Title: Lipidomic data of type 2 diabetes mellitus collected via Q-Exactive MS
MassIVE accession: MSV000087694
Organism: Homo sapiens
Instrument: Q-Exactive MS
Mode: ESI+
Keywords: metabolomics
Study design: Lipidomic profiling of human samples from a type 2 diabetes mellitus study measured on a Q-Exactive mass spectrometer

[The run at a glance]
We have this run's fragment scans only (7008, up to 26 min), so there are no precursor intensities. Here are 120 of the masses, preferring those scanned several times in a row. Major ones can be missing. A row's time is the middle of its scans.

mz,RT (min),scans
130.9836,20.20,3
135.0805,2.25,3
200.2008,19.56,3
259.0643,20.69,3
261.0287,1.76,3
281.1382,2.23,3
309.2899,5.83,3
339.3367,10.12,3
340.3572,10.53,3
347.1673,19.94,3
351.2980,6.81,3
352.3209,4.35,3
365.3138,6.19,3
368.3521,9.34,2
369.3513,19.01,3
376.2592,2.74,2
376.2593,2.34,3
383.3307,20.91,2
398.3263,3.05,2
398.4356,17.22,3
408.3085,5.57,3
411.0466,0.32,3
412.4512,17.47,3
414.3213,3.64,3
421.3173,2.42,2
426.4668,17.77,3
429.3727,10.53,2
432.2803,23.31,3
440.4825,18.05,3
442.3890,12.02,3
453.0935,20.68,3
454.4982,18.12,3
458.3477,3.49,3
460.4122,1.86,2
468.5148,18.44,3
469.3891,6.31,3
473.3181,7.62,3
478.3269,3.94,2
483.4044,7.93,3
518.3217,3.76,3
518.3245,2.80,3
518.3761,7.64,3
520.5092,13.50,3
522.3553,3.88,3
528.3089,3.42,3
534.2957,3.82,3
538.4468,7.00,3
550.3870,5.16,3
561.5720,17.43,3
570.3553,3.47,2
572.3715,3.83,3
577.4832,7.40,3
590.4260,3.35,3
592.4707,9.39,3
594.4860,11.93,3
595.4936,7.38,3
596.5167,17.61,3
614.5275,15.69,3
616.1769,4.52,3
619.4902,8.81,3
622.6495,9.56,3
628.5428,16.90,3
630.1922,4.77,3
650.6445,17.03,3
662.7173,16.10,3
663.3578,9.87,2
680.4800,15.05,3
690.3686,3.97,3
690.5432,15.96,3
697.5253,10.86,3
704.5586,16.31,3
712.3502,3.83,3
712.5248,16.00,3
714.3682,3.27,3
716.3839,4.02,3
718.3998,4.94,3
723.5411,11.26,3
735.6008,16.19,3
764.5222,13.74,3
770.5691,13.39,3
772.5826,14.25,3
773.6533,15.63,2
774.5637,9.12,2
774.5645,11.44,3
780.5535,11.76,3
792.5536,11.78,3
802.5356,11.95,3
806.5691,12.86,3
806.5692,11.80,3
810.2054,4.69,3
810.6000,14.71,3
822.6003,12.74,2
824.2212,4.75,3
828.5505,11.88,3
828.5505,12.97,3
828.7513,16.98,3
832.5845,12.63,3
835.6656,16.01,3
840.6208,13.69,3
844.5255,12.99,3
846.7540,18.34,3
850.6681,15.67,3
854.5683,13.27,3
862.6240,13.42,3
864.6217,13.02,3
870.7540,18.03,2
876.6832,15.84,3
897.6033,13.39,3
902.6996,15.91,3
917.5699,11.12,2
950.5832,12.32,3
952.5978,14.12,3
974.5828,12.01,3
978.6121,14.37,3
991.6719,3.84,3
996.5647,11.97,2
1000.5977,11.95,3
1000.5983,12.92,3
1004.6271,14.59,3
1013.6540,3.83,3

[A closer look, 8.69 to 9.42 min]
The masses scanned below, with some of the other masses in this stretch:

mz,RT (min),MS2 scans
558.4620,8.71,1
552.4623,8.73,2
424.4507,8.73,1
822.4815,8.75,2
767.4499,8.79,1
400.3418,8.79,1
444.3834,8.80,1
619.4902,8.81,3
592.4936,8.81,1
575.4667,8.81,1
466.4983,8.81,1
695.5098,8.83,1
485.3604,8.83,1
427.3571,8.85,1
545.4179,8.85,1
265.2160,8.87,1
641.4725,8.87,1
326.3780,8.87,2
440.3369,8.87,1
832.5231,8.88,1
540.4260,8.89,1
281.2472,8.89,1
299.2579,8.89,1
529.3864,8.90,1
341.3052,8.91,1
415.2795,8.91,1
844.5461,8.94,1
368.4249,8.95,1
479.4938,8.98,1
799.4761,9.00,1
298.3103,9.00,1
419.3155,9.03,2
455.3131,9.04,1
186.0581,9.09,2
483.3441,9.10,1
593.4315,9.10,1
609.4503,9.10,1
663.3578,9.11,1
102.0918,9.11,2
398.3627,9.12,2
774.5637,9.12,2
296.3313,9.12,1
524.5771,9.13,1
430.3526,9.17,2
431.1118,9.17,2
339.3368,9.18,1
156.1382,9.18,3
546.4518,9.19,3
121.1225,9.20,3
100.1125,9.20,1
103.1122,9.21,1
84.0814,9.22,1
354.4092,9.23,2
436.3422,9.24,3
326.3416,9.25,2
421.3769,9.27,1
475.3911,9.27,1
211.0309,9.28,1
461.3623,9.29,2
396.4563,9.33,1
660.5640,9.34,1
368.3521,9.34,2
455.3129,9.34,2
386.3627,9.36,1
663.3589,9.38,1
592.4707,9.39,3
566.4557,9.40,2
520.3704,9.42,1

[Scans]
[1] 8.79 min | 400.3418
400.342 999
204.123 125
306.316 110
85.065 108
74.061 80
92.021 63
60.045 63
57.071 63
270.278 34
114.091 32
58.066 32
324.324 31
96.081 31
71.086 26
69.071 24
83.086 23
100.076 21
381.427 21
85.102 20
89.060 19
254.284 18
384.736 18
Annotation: The ion is C23H46NO4+. Confidence 0.94.
Peaks:
  400.342: precursor
  306.316: C21H40N+ (loss of C2H6O4)
  204.123: C9H18NO4+
  114.091: C6H12NO+
  100.076: C5H10NO+
  96.081: C6H10N+
  85.102: C6H13+
  85.065: C5H9O+
  83.086: C6H11+
  74.061: C3H8NO+
  71.086: C5H11+
  69.071: C5H9+
  60.045: C2H6NO+
  58.066: C3H8N+
  57.071: C4H9+

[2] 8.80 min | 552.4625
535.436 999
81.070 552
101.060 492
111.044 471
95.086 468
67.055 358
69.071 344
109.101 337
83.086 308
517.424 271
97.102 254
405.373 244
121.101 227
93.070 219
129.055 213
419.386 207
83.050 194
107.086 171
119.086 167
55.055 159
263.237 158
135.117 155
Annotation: Ion formula probably C33H62NO5+. Confidence 0.53.
Peaks:
  535.436: C33H59O5+ (loss of NH3)
  405.373: C27H49O2+
  263.237: C18H31O+
  135.117: C10H15+
  129.055: C6H9O3+
  121.101: C9H13+
  119.086: C9H11+
  111.044: C6H7O2+
  109.101: C8H13+
  107.086: C8H11+
  101.060: C5H9O2+
  97.102: C7H13+
  95.086: C7H11+
  93.070: C7H9+
  83.086: C6H11+
  83.050: C5H7O+
  81.070: C6H9+
  69.071: C5H9+
  67.055: C5H7+
  55.055: C4H7+

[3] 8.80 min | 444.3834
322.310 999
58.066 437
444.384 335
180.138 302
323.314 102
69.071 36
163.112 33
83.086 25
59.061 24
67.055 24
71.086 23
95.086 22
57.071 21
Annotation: The ion is C29H50NO2+. Another ion of the same compound would help confirm this.

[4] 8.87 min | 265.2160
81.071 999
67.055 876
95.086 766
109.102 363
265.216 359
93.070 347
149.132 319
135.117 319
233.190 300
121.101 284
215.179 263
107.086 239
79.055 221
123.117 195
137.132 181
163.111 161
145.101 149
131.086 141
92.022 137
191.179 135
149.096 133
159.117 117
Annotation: The ion is C17H29O2+. Confidence 1.00. Class: Fatty Acyls.
Peaks:
  265.216: precursor
  233.190: C16H25O+ (loss of CH4O)
  191.179: C14H23+ (loss of C3H6O2)
  149.132: C11H17+
  149.096: C10H13O+
  145.101: C11H13+
  137.132: C10H17+
  135.117: C10H15+
  131.086: C10H11+
  123.117: C9H15+
  121.101: C9H13+
  109.102: C8H13+
  107.086: C8H11+
  95.086: C7H11+
  93.070: C7H9+
  81.071: C6H9+
  79.055: C6H7+
  67.055: C5H7+

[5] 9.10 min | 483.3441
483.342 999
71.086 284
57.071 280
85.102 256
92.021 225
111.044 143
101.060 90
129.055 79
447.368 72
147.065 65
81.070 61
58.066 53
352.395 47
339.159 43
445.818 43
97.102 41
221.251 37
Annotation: Mass differences fit HCl to 447.368. By mass alone: 129.055 C6H9O3+, 111.044 C6H7O2+, 101.060 C5H9O2+, 97.102 C7H13+, 85.102 C6H13+, 81.070 C6H9+, 71.086 C5H11+.

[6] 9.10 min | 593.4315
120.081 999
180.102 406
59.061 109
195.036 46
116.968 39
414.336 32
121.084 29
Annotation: C37H57N2O4+; most likely C37H56N2O4 as [M+H]+. No structure assigned. Confidence 0.97. Class: Carboxylic acids and derivatives.
Peaks:
  180.102: C10H14NO2+
  120.081: C8H10N+
  59.061: C2H7N2+
Chance of each structure for C37H56N2O4 [M+H]+:
  CCCCCCCCCCCCCCCCCC(=O)NC(Cc1ccccc1)C(=O)NC(Cc1ccccc1)C(=O)OC (in silico): 0.15
  not listed: 0.85

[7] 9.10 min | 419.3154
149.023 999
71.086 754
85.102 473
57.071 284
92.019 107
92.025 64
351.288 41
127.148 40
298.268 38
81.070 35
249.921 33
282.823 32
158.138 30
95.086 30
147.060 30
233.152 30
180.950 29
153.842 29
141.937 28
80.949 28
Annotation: The ion is C26H43O4+. Another ion of the same compound would help confirm this. Confidence 0.97.
Peaks:
  149.023: C8H5O3+
  127.148: C9H19+
  85.102: C6H13+
  71.086: C5H11+
  57.071: C4H9+

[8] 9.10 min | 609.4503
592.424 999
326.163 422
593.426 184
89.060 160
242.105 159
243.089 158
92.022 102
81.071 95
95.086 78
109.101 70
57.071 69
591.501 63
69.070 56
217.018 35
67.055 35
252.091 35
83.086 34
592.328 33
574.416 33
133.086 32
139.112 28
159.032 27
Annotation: By mass alone: 109.101 C8H13+, 95.086 C7H11+, 89.060 C4H9O2+, 81.071 C6H9+, 69.070 C5H9+.

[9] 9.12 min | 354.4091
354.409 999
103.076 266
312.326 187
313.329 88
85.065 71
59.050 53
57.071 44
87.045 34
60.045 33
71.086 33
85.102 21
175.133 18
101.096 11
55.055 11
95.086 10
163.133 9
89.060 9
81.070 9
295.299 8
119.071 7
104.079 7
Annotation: By mass alone: 103.076 C5H11O2+, 87.045 C4H7O2+, 85.102 C6H13+, 85.065 C5H9O+, 71.086 C5H11+.

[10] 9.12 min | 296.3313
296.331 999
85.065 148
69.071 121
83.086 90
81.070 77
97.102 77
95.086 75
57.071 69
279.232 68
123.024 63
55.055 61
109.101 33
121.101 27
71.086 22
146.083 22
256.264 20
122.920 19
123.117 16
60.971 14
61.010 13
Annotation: The ion is C20H42N+. A better scan would help confirm this. Confidence 0.95.
Peaks:
  296.331: precursor
  123.117: C9H15+
  109.101: C8H13+
  97.102: C7H13+
  95.086: C7H11+
  83.086: C6H11+
  81.070: C6H9+
  71.086: C5H11+
  69.071: C5H9+
  57.071: C4H9+
  55.055: C4H7+

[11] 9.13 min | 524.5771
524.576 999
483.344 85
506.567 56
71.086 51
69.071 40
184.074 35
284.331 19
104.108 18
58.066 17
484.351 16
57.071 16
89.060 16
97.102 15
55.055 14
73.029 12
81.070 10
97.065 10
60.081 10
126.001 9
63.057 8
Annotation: Mass differences fit H2O to 506.567. By mass alone: 104.108 C5H14NO+, 97.102 C7H13+, 97.065 C6H9O+, 89.060 C4H9O2+, 81.070 C6H9+, 73.029 C3H5O2+, 71.086 C5H11+, 69.071 C5H9+, 60.081 C3H10N+, 55.055 C4H7+.

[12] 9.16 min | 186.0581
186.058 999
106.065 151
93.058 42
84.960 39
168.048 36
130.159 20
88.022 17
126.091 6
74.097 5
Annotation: Ion formula probably C8H12NO2S+. Confidence 0.62.
Peaks:
  186.058: precursor
  168.048: C8H10NOS+ (loss of H2O)
  126.091: C7H12NO+ (loss of COS)
  106.065: C7H8N+ (loss of CH4O2S)
  93.058: C6H7N+•
  88.022: C3H6NS+ (loss of C5H6O2)

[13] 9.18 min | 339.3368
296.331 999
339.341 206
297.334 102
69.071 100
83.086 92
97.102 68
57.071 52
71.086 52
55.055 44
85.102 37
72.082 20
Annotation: The ion is C21H43N2O+.

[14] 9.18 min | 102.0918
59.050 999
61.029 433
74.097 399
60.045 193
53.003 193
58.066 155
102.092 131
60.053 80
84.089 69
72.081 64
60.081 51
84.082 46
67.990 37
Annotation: Ion formula probably C5H12NO+. Confidence 0.90.
Peaks:
  102.092: precursor
  84.082: C5H10N+ (loss of H2O)
  74.097: C4H12N+ (loss of CO)
  72.081: C4H10N+ (loss of CH2O)
  60.081: C3H10N+ (loss of C2H2O)
  60.045: C2H6NO+ (loss of C3H6)
  59.050: C3H7O+ (loss of C2H5N)
  58.066: C3H8N+ (loss of C2H4O)

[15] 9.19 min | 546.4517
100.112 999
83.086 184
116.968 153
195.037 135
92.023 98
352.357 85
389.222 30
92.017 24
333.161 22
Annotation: By mass alone: 100.112 C6H14N+, 83.086 C6H11+.

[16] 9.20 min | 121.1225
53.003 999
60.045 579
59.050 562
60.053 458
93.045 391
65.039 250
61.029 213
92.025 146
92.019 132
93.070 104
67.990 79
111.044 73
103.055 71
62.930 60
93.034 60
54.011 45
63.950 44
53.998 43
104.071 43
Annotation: No annotation.

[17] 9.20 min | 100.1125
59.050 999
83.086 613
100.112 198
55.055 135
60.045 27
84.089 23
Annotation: The ion is C6H14N+. Much of the strong signal is not assigned to this ion.

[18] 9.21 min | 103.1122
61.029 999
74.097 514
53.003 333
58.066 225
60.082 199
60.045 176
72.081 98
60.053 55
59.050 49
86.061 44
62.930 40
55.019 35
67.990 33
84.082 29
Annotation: By mass alone: 74.097 C4H12N+, 72.081 C4H10N+.

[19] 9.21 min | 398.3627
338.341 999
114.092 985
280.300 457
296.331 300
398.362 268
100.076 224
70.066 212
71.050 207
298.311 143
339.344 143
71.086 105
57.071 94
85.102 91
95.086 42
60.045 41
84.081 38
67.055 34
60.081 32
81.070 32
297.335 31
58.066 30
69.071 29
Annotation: C24H48NO3+; most likely C24H47NO3 as [M+H]+. No structure assigned. Confidence 0.86.
Peaks:
  398.362: precursor
  298.311: C19H40NO+
  280.300: C19H38N+
  114.092: C6H12NO+
  100.076: C5H10NO+
  95.086: C7H11+
  85.102: C6H13+
  71.086: C5H11+
  71.050: C4H7O+
  70.066: C4H8N+
  60.045: C2H6NO+
  57.071: C4H9+

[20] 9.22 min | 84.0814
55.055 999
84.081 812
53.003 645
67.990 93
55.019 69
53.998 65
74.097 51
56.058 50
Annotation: Ion formula probably C5H10N+. Confidence 0.85.
Peaks:
  84.081: precursor
  55.055: C4H7+ (loss of CH3N)

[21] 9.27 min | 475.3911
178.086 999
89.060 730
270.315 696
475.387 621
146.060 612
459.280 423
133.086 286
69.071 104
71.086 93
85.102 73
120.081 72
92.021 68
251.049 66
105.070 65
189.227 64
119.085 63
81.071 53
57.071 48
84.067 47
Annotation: By mass alone: 133.086 C6H13O3+, 120.081 C8H10N+, 119.085 C9H11+, 105.070 C8H9+, 89.060 C4H9O2+, 85.102 C6H13+, 71.086 C5H11+, 69.071 C5H9+.

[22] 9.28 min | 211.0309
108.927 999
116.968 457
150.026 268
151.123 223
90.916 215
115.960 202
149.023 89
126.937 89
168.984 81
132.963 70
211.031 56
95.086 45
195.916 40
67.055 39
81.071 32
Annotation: Likely inorganic or metal-containing ion. Confidence 0.80.

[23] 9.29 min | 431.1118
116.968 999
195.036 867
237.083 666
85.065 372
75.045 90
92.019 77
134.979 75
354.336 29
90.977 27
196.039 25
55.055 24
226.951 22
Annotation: By mass alone: 85.065 C5H9O+, 75.045 C3H7O2+.

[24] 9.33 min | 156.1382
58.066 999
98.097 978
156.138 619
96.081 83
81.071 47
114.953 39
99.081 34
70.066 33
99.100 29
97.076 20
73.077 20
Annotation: Tentatively Triacetonamine, CC1(C)CC(=O)CC(C)(C)N1 (C9H17NO, [M+H]+). Confidence 0.66.
Peaks:
  156.138: precursor
  98.097: C6H12N+ (loss of C3H6O)
  96.081: C6H10N+ (loss of C3H8O)
  81.071: C6H9+ (loss of C3H9NO)
  58.066: C3H8N+ (loss of C6H10O)
Chance of each structure for C9H17NO [M+H]+:
  Triacetonamine, CC1(C)CC(=O)CC(C)(C)N1: 0.66
  not listed: 0.34

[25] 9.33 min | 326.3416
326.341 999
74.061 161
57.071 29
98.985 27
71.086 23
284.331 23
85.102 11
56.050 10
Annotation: C21H44NO+; most likely C21H43NO as [M+H]+. No structure assigned. Confidence 0.81.
Peaks:
  326.341: precursor
  85.102: C6H13+
  74.061: C3H8NO+
  71.086: C5H11+
  57.071: C4H9+
  56.050: C3H6N+
Chance of each structure for C21H43NO [M+H]+:
  N-methyl-N-octadecylacetamide, CCCCCCCCCCCCCCCCCCN(C)C(C)=O: 0.06
  N-nonadecylacetamide, CCCCCCCCCCCCCCCCCCCNC(C)=O: 0.05
  not listed: 0.89

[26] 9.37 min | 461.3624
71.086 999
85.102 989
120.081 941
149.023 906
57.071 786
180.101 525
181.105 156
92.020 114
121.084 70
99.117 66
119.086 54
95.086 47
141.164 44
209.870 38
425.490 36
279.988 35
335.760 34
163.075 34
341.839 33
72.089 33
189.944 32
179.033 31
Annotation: By mass alone: 120.081 C8H10N+, 119.086 C9H11+, 99.117 C7H15+, 85.102 C6H13+, 71.086 C5H11+.

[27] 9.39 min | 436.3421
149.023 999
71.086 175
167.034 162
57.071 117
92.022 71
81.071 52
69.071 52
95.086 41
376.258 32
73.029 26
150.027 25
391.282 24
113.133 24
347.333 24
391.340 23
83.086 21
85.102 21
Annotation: C26H46NO4+; most likely C26H42O4 as [M+NH4]+. No structure assigned. Confidence 0.89.
Peaks:
  167.034: C8H7O4+
  149.023: C8H5O3+
  95.086: C7H11+
  81.071: C6H9+
  71.086: C5H11+
  69.071: C5H9+
  57.071: C4H9+
Chance of each structure for C26H42O4 [M+NH4]+:
  Dinonyl phthalate, CCCCCCCCCOC(=O)c1ccccc1C(=O)OCCCCCCCCC: 0.11
  Octyl decyl phthalate, CCCCCCCCCCOC(=O)c1ccccc1C(=O)OCCCCCCCC: 0.05
  1-O-heptyl 2-O-undecyl benzene-1,2-dicarboxylate, CCCCCCCCCCCOC(=O)c1ccccc1C(=O)OCCCCCCC: 0.04
  bis(2-ethylheptyl) benzene-1,2-dicarboxylate, CCCCCC(CC)COC(=O)c1ccccc1C(=O)OCC(CC)CCCCC: 0.03
  not listed: 0.77

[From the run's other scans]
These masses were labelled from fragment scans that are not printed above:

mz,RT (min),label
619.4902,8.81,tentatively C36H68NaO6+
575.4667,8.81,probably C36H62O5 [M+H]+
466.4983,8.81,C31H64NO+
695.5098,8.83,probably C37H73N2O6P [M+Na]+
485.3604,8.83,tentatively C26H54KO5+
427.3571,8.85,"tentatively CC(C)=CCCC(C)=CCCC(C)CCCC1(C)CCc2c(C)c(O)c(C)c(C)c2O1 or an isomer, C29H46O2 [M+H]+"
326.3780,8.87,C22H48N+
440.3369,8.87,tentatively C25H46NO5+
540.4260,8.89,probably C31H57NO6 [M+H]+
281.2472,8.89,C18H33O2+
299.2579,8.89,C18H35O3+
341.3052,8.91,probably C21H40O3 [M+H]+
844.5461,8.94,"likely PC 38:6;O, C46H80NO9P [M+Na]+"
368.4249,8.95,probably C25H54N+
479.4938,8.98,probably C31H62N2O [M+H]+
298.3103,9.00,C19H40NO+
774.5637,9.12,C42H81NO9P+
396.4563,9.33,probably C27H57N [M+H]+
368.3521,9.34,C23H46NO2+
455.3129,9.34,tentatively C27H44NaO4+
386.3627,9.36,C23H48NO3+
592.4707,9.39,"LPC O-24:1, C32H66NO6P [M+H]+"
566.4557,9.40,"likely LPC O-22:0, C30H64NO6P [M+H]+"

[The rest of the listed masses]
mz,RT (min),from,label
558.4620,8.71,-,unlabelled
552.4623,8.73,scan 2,tentatively C33H62NO5+
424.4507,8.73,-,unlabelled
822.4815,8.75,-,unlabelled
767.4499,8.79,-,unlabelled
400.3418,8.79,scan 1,C23H46NO4+
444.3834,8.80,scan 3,probably C29H50NO2+
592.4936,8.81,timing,probably [M+NH4]+ of the molecule that gives 575.4667 (C36H62O5)
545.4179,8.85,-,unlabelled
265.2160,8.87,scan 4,C17H29O2+
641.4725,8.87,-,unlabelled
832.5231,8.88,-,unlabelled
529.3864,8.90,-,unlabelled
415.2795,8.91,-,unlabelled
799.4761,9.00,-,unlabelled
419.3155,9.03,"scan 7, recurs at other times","probably C26H43O4+ (perhaps background, or a peak's tail)"
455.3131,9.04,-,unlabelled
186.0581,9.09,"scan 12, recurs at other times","tentatively C8H12NO2S+ (perhaps background, or a peak's tail)"
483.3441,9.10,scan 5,unlabelled
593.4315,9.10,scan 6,probably C37H56N2O4 [M+H]+
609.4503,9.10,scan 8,unlabelled
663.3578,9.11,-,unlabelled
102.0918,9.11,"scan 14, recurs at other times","tentatively C5H12NO+ (perhaps background, or a peak's tail)"
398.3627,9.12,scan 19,probably C24H47NO3 [M+H]+
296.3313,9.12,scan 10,probably C20H42N+
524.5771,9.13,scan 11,unlabelled
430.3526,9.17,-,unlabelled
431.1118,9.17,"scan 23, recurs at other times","unlabelled (perhaps background, or a peak's tail)"
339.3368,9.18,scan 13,probably C21H43N2O+
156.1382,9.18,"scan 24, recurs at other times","tentatively Triacetonamine, C9H17NO [M+H]+, usually a lab contaminant (perhaps background, or a peak's tail)"
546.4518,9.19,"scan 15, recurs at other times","unlabelled (perhaps background, or a peak's tail)"
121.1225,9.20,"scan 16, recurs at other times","unlabelled (perhaps background, or a peak's tail)"
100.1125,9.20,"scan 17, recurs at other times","probably C6H14N+ (the spectrum may be mixed) (perhaps background, or a peak's tail)"
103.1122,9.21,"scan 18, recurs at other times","unlabelled (perhaps background, or a peak's tail)"
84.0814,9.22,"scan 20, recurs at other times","tentatively C5H10N+ (perhaps background, or a peak's tail)"
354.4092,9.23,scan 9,unlabelled
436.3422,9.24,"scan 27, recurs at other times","probably C26H42O4 [M+NH4]+ (perhaps background, or a peak's tail)"
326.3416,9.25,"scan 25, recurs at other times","probably C21H43NO [M+H]+ (perhaps background, or a peak's tail)"
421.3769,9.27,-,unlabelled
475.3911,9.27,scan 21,unlabelled
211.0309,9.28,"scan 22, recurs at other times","probably an inorganic or metal-containing ion (perhaps background, or a peak's tail)"
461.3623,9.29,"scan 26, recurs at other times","unlabelled (perhaps background, or a peak's tail)"
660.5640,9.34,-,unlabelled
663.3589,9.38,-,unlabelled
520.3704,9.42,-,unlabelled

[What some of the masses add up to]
- At 8.81 min, 2 masses probably come from one molecule, C36H62O5: 575.4667 [M+H]+ and 592.4936 [M+NH4]+.